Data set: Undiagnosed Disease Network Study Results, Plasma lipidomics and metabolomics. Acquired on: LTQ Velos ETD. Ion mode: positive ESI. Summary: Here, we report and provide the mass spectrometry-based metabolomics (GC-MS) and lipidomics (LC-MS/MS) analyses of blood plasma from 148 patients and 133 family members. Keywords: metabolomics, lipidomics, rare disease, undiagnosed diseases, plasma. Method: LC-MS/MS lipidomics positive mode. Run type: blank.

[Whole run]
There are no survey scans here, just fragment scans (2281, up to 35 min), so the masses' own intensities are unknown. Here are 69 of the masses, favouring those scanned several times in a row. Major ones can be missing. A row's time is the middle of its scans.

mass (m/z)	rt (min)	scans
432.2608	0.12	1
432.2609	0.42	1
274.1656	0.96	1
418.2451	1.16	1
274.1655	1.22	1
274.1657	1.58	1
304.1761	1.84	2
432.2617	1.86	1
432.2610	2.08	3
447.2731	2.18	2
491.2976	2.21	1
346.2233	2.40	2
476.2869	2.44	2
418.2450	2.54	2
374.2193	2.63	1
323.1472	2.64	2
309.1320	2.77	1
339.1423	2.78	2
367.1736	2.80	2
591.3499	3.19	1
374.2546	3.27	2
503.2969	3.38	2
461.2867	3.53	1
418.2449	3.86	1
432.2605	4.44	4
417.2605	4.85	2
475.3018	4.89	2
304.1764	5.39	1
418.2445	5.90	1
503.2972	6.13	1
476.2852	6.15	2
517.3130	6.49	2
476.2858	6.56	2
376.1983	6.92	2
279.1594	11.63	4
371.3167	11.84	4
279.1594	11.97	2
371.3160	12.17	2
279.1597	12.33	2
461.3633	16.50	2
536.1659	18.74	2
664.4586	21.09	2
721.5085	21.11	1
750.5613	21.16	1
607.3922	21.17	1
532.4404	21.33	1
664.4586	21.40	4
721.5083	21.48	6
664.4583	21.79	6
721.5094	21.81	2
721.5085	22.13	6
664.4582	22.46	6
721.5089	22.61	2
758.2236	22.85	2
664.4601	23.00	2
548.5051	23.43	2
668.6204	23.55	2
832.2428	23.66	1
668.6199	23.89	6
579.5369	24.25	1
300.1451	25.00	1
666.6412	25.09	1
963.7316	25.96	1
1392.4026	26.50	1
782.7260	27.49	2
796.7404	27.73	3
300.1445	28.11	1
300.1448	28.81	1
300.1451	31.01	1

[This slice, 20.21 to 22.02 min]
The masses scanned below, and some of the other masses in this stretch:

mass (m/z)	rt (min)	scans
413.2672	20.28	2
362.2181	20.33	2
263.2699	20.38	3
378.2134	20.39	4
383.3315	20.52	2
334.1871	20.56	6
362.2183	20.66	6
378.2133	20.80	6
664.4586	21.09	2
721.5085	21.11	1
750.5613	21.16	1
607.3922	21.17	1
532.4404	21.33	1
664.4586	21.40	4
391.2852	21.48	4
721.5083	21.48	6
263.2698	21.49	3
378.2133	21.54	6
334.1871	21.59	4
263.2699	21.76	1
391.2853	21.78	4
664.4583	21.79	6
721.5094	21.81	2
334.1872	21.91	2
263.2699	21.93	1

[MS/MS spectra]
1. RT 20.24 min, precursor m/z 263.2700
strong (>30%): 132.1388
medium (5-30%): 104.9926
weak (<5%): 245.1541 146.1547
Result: Ion formula probably C14H35N2O2+.
Assigned peaks:
- 132.1388 C7H18NO+

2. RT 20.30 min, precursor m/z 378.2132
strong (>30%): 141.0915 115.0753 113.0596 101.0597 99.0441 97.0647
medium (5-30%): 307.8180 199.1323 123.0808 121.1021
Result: Ion formula probably C17H32NO8+. This scan alone may not settle the call.
Assigned peaks:
- 199.1323 C11H19O3+
- 141.0915 C8H13O2+
- 123.0808 C8H11O+
- 121.1021 C9H13+
- 115.0753 C6H11O2+
- 113.0596 C6H9O2+
- 101.0597 C5H9O2+
- 99.0441 C5H7O2+
- 97.0647 C6H9O+

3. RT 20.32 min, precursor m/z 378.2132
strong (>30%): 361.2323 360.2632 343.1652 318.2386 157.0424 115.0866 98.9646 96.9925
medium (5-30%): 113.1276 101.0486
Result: Ion formula probably C17H32NO8+. This scan alone may not settle the call.

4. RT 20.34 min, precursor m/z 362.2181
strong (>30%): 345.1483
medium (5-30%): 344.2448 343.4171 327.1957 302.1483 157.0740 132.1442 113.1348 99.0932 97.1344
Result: Ion formula C17H32NO7+; adduct and structure open. This scan alone may not settle the call.

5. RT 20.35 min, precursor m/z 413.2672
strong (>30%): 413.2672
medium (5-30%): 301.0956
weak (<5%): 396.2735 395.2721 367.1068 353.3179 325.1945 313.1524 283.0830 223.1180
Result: Ion formula probably C24H38NaO4+. This scan alone may not settle the call.

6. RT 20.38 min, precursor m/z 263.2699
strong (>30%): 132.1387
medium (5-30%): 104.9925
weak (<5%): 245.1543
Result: Ion formula probably C14H35N2O2+.
Assigned peaks:
- 132.1387 C7H18NO+

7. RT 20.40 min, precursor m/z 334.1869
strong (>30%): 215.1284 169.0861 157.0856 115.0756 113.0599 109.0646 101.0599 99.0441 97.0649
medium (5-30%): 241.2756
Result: Ion formula probably C15H28NO7+. This spectrum alone may not be enough to confirm it.
Assigned peaks:
- 215.1284 C11H19O4+
- 169.0861 C9H13O3+
- 157.0856 C8H13O3+
- 115.0756 C6H11O2+
- 113.0599 C6H9O2+
- 109.0646 C7H9O+
- 101.0599 C5H9O2+
- 99.0441 C5H7O2+
- 97.0649 C6H9O+

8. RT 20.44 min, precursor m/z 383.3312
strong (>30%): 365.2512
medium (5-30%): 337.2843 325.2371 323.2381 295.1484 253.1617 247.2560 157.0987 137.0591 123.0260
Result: Ion formula probably C27H43O+. This scan alone may not settle the call.

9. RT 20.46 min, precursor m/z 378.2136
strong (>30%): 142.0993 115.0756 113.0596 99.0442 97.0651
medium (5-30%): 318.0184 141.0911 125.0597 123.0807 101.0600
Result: Ion formula probably C17H32NO8+. This scan alone may not settle the call.
Assigned peaks:
- 141.0911 C8H13O2+
- 125.0597 C7H9O2+
- 123.0807 C8H11O+
- 115.0756 C6H11O2+
- 113.0596 C6H9O2+
- 101.0600 C5H9O2+
- 99.0442 C5H7O2+
- 97.0651 C6H9O+

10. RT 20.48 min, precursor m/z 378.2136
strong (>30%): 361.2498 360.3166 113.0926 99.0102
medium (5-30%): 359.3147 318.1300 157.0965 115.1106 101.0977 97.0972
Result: Ion formula probably C17H32NO8+. This scan alone may not settle the call.

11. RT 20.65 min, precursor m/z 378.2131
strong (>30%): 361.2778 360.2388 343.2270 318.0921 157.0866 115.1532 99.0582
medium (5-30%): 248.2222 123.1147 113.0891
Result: Fragments with one fitting formula: 157.0866 C8H13O3+. No formula scored well. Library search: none.

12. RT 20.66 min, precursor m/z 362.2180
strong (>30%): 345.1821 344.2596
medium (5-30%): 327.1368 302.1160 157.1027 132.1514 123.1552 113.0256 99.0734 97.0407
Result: Ion formula C17H32NO7+; adduct and structure open. This scan alone may not settle the call.

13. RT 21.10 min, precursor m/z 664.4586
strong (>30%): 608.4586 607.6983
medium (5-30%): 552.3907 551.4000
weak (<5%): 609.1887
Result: Ion formula probably C42H64O4P+. What was isolated is the M+1 isotope of that ion.

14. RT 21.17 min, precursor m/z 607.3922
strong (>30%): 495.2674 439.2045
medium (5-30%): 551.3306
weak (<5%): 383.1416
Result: Ion C38H56O4P+, likely [M+H]+ of C38H55O4P; structure open. Likely class: Organic phosphoric acids and derivatives.
Assigned peaks:
- 551.3306 C34H48O4P+ loss of C4H8
- 495.2674 C30H40O4P+
- 439.2045 C26H32O4P+
Candidates for C38H55O4P [M+H]+, with the chance of each:
- CC(C)(C)c1ccc(OP(=O)(Oc2ccc(C(C)(C)C)cc2C(C)(C)C)Oc2ccc(C(C)(C)C)cc2C(C)(C)C)cc1 (in silico), p=0.16
- (2-tert-butylphenyl) bis(2,4-ditert-butylphenyl) phosphate, CC(C)(C)c1ccc(OP(=O)(Oc2ccccc2C(C)(C)C)Oc2ccc(C(C)(C)C)cc2C(C)(C)C)c(C(C)(C)C)c1, p=0.04
- not listed, p=0.80

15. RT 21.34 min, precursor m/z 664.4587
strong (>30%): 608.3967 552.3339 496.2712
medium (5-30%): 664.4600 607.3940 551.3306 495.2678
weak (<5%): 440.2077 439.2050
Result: Ion formula probably C42H64O4P+. What was isolated is the M+1 isotope of that ion.

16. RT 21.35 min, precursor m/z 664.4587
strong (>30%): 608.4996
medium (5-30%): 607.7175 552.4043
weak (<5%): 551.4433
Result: Ion formula probably C42H64O4P+. What was isolated is the M+1 isotope of that ion.

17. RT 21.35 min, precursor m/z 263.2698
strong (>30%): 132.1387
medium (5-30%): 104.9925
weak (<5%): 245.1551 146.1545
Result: Ion formula probably C14H35N2O2+.
Assigned peaks:
- 132.1387 C7H18NO+

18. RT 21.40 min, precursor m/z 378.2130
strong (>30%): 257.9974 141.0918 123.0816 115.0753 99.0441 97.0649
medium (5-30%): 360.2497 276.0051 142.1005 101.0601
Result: Ion formula probably C17H32NO8+. This spectrum alone may not be enough to confirm it.
Assigned peaks:
- 141.0918 C8H13O2+
- 123.0816 C8H11O+
- 115.0753 C6H11O2+
- 101.0601 C5H9O2+
- 99.0441 C5H7O2+
- 97.0649 C6H9O+

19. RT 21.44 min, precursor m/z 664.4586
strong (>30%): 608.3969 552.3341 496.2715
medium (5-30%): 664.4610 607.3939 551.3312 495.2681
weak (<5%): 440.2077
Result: Ion formula probably C42H64O4P+. What was isolated is the M+1 isotope of that ion.

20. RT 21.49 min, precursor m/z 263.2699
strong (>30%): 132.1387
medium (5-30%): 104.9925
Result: Ion formula probably C14H35N2O2+.
Assigned peaks:
- 132.1387 C7H18NO+

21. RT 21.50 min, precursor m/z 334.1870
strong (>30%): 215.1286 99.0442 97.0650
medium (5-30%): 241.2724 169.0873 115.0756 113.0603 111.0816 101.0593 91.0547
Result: Ion formula probably C15H28NO7+. This scan alone may not settle the call.
Assigned peaks:
- 215.1286 C11H19O4+
- 115.0756 C6H11O2+
- 113.0603 C6H9O2+
- 111.0816 C7H11O+
- 101.0593 C5H9O2+
- 99.0442 C5H7O2+
- 97.0650 C6H9O+
- 91.0547 C7H7+

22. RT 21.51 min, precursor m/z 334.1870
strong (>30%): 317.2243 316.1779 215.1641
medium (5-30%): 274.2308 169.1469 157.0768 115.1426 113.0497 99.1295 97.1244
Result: Ion formula probably C15H28NO7+. This scan alone may not settle the call.

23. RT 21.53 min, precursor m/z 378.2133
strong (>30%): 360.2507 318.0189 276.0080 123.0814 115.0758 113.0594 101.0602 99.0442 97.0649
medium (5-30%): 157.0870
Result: Ion formula probably C17H32NO8+. This spectrum alone may not be enough to confirm it.
Assigned peaks:
- 157.0870 C8H13O3+
- 123.0814 C8H11O+
- 115.0758 C6H11O2+
- 113.0594 C6H9O2+
- 101.0602 C5H9O2+
- 99.0442 C5H7O2+
- 97.0649 C6H9O+

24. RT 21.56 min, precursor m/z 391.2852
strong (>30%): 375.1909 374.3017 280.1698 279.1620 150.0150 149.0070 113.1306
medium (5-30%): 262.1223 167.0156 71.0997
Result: Ion formula probably C24H39O4+. Much of the strong signal is not assigned to this ion.

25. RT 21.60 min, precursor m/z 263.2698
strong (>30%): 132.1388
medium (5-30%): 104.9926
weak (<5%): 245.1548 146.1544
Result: Ion formula probably C14H35N2O2+.
Assigned peaks:
- 132.1388 C7H18NO+

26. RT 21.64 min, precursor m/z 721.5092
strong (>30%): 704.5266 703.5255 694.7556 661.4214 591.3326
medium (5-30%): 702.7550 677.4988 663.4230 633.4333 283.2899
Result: Ion formula probably C38H73O12+. This scan alone may not settle the call.

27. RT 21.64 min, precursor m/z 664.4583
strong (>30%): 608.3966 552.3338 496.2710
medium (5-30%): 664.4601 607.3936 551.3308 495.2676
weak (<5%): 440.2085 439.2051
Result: Ion formula probably C42H64O4P+. What was isolated is the M+1 isotope of that ion.

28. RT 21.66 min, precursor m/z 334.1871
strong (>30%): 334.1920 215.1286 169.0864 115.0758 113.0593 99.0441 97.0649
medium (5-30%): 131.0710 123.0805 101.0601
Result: Ion formula probably C15H28NO7+. This scan alone may not settle the call.
Assigned peaks:
- 215.1286 C11H19O4+
- 169.0864 C9H13O3+
- 131.0710 C6H11O3+
- 123.0805 C8H11O+
- 115.0758 C6H11O2+
- 113.0593 C6H9O2+
- 101.0601 C5H9O2+
- 99.0441 C5H7O2+
- 97.0649 C6H9O+

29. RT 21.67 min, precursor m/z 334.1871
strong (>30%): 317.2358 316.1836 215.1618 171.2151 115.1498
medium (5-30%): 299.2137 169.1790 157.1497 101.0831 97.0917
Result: Ion formula probably C15H28NO7+. This scan alone may not settle the call.

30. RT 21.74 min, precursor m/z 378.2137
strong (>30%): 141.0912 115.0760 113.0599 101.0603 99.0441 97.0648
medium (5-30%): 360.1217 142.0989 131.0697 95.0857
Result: Fragments with one fitting formula: 141.0912 C8H13O2+, 115.0760 C6H11O2+, 113.0599 C6H9O2+, 101.0603 C5H9O2+, 99.0441 C5H7O2+, 97.0648 C6H9O+, 95.0857 C7H11+. Formula candidates: C17H32NO8+, score 0.23. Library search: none.

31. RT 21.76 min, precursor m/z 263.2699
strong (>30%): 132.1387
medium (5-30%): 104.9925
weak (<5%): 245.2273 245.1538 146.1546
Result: Ion formula probably C14H35N2O2+.
Assigned peaks:
- 132.1387 C7H18NO+

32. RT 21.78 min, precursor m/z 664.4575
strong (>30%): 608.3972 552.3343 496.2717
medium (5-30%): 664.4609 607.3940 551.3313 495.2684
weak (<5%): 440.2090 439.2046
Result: Ion formula probably C42H64O4P+. What was isolated is the M+1 isotope of that ion.

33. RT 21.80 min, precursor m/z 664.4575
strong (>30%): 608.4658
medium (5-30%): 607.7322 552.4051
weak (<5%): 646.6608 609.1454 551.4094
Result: Ion formula probably C42H64O4P+. What was isolated is the M+1 isotope of that ion.

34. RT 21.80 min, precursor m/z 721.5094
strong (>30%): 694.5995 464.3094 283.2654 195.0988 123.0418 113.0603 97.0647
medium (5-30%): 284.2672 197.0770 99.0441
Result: Ion formula probably C38H73O12+. This scan alone may not settle the call.

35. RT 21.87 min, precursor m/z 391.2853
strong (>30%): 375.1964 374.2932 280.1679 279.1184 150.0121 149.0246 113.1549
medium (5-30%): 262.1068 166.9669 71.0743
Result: Ion formula probably C24H39O4+.

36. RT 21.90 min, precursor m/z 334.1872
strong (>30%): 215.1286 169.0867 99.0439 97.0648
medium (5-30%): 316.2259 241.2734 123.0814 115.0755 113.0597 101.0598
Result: Ion formula probably C15H28NO7+. This spectrum alone may not be enough to confirm it.
Assigned peaks:
- 215.1286 C11H19O4+
- 169.0867 C9H13O3+
- 123.0814 C8H11O+
- 115.0755 C6H11O2+
- 113.0597 C6H9O2+
- 101.0598 C5H9O2+
- 99.0439 C5H7O2+
- 97.0648 C6H9O+

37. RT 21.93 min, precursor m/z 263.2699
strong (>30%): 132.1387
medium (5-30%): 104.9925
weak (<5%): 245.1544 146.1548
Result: Ion formula probably C14H35N2O2+.
Assigned peaks:
- 132.1387 C7H18NO+

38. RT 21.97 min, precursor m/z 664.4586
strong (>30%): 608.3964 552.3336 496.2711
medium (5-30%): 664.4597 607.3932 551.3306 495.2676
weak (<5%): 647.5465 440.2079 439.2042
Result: Ion formula probably C42H64O4P+. What was isolated is the M+1 isotope of that ion.

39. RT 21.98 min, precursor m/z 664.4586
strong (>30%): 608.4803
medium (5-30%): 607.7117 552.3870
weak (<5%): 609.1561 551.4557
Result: Ion formula probably C42H64O4P+. What was isolated is the M+1 isotope of that ion.

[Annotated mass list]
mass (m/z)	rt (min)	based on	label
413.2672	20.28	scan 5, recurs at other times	tentatively C24H38NaO4+ (perhaps background, or a peak's tail)
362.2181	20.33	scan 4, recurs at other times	probably C17H32NO7+ (perhaps background, or a peak's tail)
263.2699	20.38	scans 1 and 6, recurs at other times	tentatively C14H35N2O2+ (perhaps background, or a peak's tail)
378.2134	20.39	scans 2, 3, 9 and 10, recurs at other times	tentatively C17H32NO8+ (perhaps background, or a peak's tail)
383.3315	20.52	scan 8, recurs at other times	tentatively C27H43O+ (perhaps background, or a peak's tail)
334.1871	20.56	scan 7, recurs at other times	tentatively C15H28NO7+ (perhaps background, or a peak's tail)
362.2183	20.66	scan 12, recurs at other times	probably C17H32NO7+ (perhaps background, or a peak's tail)
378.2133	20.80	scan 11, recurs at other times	unlabelled (perhaps background, or a peak's tail)
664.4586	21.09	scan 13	perhaps an isotope peak of C42H64O4P+
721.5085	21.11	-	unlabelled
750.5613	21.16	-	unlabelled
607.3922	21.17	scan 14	probably C38H55O4P [M+H]+
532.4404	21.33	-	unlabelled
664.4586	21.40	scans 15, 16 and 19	perhaps an isotope peak of C42H64O4P+
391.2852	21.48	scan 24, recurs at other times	tentatively C24H39O4+ (the spectrum may be mixed) (perhaps background, or a peak's tail)
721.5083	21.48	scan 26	tentatively C38H73O12+
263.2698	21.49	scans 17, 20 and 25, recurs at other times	tentatively C14H35N2O2+ (perhaps background, or a peak's tail)
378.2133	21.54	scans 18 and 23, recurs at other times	tentatively C17H32NO8+ (perhaps background, or a peak's tail)
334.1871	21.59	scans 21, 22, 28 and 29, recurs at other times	tentatively C15H28NO7+ (perhaps background, or a peak's tail)
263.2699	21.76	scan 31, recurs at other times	tentatively C14H35N2O2+ (perhaps background, or a peak's tail)
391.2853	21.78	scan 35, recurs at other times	tentatively C24H39O4+ (perhaps background, or a peak's tail)
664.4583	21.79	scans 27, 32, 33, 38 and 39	perhaps an isotope peak of C42H64O4P+
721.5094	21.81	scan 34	tentatively C38H73O12+
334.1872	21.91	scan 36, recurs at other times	tentatively C15H28NO7+ (perhaps background, or a peak's tail)
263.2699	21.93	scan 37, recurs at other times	tentatively C14H35N2O2+ (perhaps background, or a peak's tail)